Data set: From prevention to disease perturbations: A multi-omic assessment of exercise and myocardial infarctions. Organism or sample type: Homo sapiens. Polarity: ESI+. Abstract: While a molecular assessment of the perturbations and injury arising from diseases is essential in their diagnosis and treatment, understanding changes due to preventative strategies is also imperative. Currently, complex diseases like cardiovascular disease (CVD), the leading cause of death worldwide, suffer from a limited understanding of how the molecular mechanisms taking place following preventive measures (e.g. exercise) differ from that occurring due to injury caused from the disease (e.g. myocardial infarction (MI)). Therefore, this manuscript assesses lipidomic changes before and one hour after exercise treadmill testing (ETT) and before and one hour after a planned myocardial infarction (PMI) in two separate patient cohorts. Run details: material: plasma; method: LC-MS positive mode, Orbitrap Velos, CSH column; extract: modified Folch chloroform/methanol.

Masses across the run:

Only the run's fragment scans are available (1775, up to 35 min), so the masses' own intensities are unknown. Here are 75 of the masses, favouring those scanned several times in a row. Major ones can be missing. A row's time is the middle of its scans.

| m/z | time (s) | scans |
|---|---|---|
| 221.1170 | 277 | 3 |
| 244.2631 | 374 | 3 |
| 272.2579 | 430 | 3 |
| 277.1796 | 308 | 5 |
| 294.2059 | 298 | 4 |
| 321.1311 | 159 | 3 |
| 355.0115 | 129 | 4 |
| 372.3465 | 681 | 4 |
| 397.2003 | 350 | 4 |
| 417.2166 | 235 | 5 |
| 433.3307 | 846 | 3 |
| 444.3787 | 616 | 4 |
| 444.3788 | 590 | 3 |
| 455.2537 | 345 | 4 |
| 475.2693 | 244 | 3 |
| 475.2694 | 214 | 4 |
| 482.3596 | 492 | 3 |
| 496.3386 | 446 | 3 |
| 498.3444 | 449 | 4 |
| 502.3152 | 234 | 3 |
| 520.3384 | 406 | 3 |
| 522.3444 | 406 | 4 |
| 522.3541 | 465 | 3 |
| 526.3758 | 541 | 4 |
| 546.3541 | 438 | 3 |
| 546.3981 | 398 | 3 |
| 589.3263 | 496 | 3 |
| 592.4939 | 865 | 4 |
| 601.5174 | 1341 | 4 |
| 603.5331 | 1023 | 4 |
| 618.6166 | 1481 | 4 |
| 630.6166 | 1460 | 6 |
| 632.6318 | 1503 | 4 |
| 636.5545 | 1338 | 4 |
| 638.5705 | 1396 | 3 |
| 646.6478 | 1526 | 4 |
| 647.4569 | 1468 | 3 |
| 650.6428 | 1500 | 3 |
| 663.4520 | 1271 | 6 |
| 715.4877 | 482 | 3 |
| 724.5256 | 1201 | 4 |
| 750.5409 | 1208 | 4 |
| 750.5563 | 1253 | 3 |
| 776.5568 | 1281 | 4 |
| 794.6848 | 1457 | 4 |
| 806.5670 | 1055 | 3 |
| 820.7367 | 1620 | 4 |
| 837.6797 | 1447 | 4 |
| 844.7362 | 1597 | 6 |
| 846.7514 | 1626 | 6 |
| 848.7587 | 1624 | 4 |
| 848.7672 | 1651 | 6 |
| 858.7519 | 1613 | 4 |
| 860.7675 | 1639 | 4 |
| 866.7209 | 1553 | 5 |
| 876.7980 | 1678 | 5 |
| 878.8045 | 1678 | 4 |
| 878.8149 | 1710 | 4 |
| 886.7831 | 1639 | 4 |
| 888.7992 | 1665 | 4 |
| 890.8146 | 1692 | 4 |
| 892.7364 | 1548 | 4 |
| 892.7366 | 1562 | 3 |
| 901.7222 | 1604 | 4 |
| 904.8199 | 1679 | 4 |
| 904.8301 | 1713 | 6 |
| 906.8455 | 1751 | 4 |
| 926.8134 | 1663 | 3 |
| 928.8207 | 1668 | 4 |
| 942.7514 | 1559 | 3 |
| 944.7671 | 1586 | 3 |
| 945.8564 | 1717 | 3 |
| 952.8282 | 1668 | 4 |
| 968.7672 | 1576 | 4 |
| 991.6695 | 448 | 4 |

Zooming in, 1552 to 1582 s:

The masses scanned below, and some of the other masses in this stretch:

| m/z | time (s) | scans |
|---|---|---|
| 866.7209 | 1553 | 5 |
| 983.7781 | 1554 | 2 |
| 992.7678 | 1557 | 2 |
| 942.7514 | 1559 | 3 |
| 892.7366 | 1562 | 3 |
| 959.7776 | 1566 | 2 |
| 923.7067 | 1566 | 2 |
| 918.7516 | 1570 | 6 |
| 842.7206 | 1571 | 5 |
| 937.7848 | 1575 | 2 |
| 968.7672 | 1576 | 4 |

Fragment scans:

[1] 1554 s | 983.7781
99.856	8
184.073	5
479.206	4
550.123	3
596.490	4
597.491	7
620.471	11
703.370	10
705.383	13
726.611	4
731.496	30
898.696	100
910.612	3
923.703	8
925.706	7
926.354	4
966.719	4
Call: Best ion formula, uncertain: C63H103N2O6+. This ion alone may not settle the call.

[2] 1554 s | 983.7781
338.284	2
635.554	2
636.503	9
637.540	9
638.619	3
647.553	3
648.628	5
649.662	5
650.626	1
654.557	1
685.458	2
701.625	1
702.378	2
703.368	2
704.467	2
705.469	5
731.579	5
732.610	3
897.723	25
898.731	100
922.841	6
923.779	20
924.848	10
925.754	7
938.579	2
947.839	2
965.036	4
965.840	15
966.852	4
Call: Best ion formula, uncertain: C63H103N2O6+. This ion alone may not settle the call. Estimated probability 0.64.
Peak assignments:
  898.731 = C62H94N2O2+•
  897.723 = C62H93N2O2+
  648.628 = C42H82NO3+
  637.540 = C39H73O6+

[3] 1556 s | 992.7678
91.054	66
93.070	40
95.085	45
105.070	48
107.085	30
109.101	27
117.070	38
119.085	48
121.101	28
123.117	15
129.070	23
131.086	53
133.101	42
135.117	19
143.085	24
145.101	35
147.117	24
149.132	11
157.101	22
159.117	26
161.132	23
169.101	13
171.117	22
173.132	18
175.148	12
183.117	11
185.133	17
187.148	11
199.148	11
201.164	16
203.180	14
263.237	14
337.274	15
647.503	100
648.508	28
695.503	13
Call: Level 3: TG 62:14 | C65H98O6 | [M+NH4]+.
Peak assignments:
  695.503 = C47H67O4+
  647.503 = C43H67O4+
  337.274 = C21H37O3+
  263.237 = C18H31O+
  203.180 = C15H23+
  201.164 = C15H21+
  199.148 = C15H19+
  187.148 = C14H19+
  185.133 = C14H17+
  183.117 = C14H15+
  175.148 = C13H19+
  173.132 = C13H17+
  171.117 = C13H15+
  169.101 = C13H13+
  161.132 = C12H17+
  159.117 = C12H15+
  157.101 = C12H13+
  149.132 = C11H17+
  147.117 = C11H15+
  145.101 = C11H13+
  143.085 = C11H11+
  135.117 = C10H15+
  133.101 = C10H13+
  131.086 = C10H11+
  129.070 = C10H9+
  123.117 = C9H15+
  121.101 = C9H13+
  119.085 = C9H11+
  117.070 = C9H9+
  109.101 = C8H13+
  107.085 = C8H11+
  105.070 = C8H9+
  95.085 = C7H11+
  93.070 = C7H9+
  91.054 = C7H7+

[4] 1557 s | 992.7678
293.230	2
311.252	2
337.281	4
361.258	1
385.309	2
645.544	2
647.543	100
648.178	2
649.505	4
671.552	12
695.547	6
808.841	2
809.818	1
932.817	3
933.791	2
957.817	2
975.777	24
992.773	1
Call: Best ion formula, uncertain: C65H102NO6+. Estimated probability 0.73.
Peak assignments:
  992.773 = C65H102NO6+ (precursor)
  647.543 = C47H69N+•

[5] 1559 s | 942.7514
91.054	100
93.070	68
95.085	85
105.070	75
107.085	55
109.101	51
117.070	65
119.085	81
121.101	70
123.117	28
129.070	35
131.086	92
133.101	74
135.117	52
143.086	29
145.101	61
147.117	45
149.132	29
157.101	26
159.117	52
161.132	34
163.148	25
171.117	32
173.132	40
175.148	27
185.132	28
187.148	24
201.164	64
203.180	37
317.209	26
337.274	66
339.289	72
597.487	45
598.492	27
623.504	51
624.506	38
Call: [M+NH4]+ of TG 58:11, C61H96O6 (rule-based lipid annotation). Sum composition; the individual chains are not resolved.
Peak assignments:
  623.504 = C41H67O4+
  597.487 = C39H65O4+
  339.289 = C21H39O3+
  337.274 = C21H37O3+
  203.180 = C15H23+
  201.164 = C15H21+
  187.148 = C14H19+
  185.132 = C14H17+
  175.148 = C13H19+
  173.132 = C13H17+
  171.117 = C13H15+
  163.148 = C12H19+
  161.132 = C12H17+
  159.117 = C12H15+
  157.101 = C12H13+
  149.132 = C11H17+
  147.117 = C11H15+
  145.101 = C11H13+
  143.086 = C11H11+
  135.117 = C10H15+
  133.101 = C10H13+
  131.086 = C10H11+
  129.070 = C10H9+
  123.117 = C9H15+
  121.101 = C9H13+
  119.085 = C9H11+
  117.070 = C9H9+
  109.101 = C8H13+
  107.085 = C8H11+
  105.070 = C8H9+
  95.085 = C7H11+
  93.070 = C7H9+
  91.054 = C7H7+

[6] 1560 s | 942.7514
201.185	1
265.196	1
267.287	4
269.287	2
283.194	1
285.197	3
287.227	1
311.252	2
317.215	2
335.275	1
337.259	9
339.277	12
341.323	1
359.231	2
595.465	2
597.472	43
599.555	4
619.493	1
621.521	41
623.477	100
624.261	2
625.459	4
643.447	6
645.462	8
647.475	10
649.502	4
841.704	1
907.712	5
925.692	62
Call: Best ion formula, uncertain: C61H100NO6+. A better scan would help confirm this.

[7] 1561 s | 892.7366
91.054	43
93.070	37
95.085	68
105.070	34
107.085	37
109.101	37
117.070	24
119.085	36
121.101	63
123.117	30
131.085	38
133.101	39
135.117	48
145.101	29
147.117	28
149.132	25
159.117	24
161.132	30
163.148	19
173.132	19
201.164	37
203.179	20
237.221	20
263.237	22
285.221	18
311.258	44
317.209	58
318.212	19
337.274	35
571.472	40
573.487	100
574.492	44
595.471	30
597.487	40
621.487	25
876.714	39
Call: triacylglycerol; TG 54:8; C57H94O6; [M+NH4]+.
Peak assignments:
  621.487 = C41H65O4+
  597.487 = C39H65O4+
  595.471 = C39H63O4+
  573.487 = C37H65O4+
  571.472 = C37H63O4+
  337.274 = C21H37O3+
  311.258 = C19H35O3+
  285.221 = C20H29O+
  263.237 = C18H31O+
  237.221 = C16H29O+
  203.179 = C15H23+
  201.164 = C15H21+
  173.132 = C13H17+
  163.148 = C12H19+
  161.132 = C12H17+
  159.117 = C12H15+
  149.132 = C11H17+
  147.117 = C11H15+
  145.101 = C11H13+
  135.117 = C10H15+
  133.101 = C10H13+
  131.085 = C10H11+
  123.117 = C9H15+
  121.101 = C9H13+
  119.085 = C9H11+
  117.070 = C9H9+
  109.101 = C8H13+
  107.085 = C8H11+
  105.070 = C8H9+
  95.085 = C7H11+
  93.070 = C7H9+
  91.054 = C7H7+

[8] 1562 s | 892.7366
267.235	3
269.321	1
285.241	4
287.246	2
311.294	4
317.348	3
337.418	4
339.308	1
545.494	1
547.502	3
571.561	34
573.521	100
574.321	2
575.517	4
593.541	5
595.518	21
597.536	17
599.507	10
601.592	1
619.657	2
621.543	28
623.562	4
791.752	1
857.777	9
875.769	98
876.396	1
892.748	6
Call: Best ion formula, uncertain: C57H98NO6+. A better scan would help confirm this.

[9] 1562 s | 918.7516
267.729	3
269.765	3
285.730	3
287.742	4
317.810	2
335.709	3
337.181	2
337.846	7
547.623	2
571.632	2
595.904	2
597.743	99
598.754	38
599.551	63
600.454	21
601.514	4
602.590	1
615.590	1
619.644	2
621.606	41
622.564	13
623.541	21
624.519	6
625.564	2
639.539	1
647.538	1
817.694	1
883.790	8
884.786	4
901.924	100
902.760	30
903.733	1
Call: Best ion formula, uncertain: C59H100NO6+.

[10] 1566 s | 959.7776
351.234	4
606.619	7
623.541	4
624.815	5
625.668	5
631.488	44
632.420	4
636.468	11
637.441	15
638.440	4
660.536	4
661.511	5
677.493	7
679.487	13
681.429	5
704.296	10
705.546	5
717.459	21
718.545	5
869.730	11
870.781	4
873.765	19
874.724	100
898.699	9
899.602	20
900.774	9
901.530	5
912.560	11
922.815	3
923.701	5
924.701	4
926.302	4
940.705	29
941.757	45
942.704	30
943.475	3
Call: Best ion formula, uncertain: C61H103N2O6+. This ion alone may not settle the call.

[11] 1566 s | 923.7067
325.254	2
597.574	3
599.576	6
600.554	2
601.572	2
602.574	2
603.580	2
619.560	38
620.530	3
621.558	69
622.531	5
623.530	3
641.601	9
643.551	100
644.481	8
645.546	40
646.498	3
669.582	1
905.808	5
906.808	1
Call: Best ion formula, uncertain: C59H96NaO6+. This ion alone may not settle the call.

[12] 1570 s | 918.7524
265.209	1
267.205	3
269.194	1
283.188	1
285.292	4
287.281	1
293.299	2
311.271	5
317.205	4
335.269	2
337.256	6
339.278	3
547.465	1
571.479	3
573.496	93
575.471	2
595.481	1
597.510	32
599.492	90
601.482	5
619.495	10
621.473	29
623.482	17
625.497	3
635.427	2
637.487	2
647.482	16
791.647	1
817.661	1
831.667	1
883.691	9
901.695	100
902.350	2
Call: Best ion formula, uncertain: C59H100NO6+. Estimated probability 0.84. Likely class: Glycerolipids.
Peak assignments:
  621.473 = C40H63NO4+•
  601.482 = C38H65O5+
  599.492 = C38H65NO4+•

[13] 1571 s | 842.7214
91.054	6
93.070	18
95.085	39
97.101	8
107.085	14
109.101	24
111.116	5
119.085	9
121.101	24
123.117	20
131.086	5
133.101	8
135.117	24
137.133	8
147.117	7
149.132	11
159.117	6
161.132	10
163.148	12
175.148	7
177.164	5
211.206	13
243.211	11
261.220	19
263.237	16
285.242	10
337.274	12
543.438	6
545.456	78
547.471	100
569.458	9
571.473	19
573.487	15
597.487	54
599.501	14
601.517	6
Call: triacylglycerol; TG 50:5; C53H92O6; [M+NH4]+.
Peak assignments:
  601.517 = C39H69O4+
  599.501 = C39H67O4+
  597.487 = C39H65O4+
  573.487 = C37H65O4+
  571.473 = C37H63O4+
  569.458 = C37H61O4+
  547.471 = C35H63O4+
  545.456 = C35H61O4+
  337.274 = C21H37O3+
  285.242 = C17H33O3+
  263.237 = C18H31O+
  261.220 = C18H29O+
  243.211 = C18H27+
  211.206 = C14H27O+
  177.164 = C13H21+
  175.148 = C13H19+
  163.148 = C12H19+
  161.132 = C12H17+
  159.117 = C12H15+
  149.132 = C11H17+
  147.117 = C11H15+
  137.133 = C10H17+
  135.117 = C10H15+
  133.101 = C10H13+
  131.086 = C10H11+
  123.117 = C9H15+
  121.101 = C9H13+
  119.085 = C9H11+
  111.116 = C8H15+
  109.101 = C8H13+
  107.085 = C8H11+
  97.101 = C7H13+
  95.085 = C7H11+
  93.070 = C7H9+
  91.054 = C7H7+

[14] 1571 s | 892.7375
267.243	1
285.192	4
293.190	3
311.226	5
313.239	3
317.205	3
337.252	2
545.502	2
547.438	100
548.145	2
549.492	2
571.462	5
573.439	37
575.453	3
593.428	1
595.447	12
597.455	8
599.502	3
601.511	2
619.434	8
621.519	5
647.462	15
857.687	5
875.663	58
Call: Best ion formula, uncertain: C57H98NO6+. Estimated probability 0.60.
Peak assignments:
  573.439 = C35H59NO5+•
  547.438 = C37H57NO2+•

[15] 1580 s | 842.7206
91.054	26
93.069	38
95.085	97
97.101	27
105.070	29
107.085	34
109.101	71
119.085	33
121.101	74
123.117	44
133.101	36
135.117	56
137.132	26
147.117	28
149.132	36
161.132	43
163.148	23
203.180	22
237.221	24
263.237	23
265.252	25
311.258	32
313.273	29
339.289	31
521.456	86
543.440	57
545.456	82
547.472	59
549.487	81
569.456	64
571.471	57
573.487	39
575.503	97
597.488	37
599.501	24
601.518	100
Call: triacylglycerol; TG 50:5; C53H92O6; [M+NH4]+. Sum composition; the individual chains are not resolved.
Peak assignments:
  601.518 = C39H69O4+
  599.501 = C39H67O4+
  597.488 = C39H65O4+
  575.503 = C37H67O4+
  573.487 = C37H65O4+
  571.471 = C37H63O4+
  569.456 = C37H61O4+
  549.487 = C35H65O4+
  547.472 = C35H63O4+
  545.456 = C35H61O4+
  543.440 = C35H59O4+
  521.456 = C33H61O4+
  339.289 = C21H39O3+
  313.273 = C19H37O3+
  311.258 = C19H35O3+
  265.252 = C18H33O+
  263.237 = C18H31O+
  237.221 = C16H29O+
  203.180 = C15H23+
  163.148 = C12H19+
  161.132 = C12H17+
  149.132 = C11H17+
  147.117 = C11H15+
  137.132 = C10H17+
  135.117 = C10H15+
  133.101 = C10H13+
  123.117 = C9H15+
  121.101 = C9H13+
  119.085 = C9H11+
  109.101 = C8H13+
  107.085 = C8H11+
  105.070 = C8H9+
  97.101 = C7H13+
  95.085 = C7H11+
  93.069 = C7H9+
  91.054 = C7H7+

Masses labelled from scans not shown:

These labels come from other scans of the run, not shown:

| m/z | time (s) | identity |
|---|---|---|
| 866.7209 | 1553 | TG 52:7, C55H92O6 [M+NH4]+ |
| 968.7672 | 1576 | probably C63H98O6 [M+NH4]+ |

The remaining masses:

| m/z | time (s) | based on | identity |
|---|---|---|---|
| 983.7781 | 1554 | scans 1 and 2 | tentatively C63H103N2O6+ |
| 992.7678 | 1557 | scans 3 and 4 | TG 62:14, C65H98O6 [M+NH4]+ |
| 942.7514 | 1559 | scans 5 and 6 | TG 58:11, C61H96O6 [M+NH4]+ |
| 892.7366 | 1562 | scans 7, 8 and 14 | TG 54:8, C57H94O6 [M+NH4]+ |
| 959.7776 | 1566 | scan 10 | tentatively C61H103N2O6+ |
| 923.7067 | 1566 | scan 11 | tentatively C59H96NaO6+ |
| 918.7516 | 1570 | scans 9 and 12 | tentatively C59H100NO6+ |
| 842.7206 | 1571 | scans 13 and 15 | TG 50:5, C53H92O6 [M+NH4]+ |
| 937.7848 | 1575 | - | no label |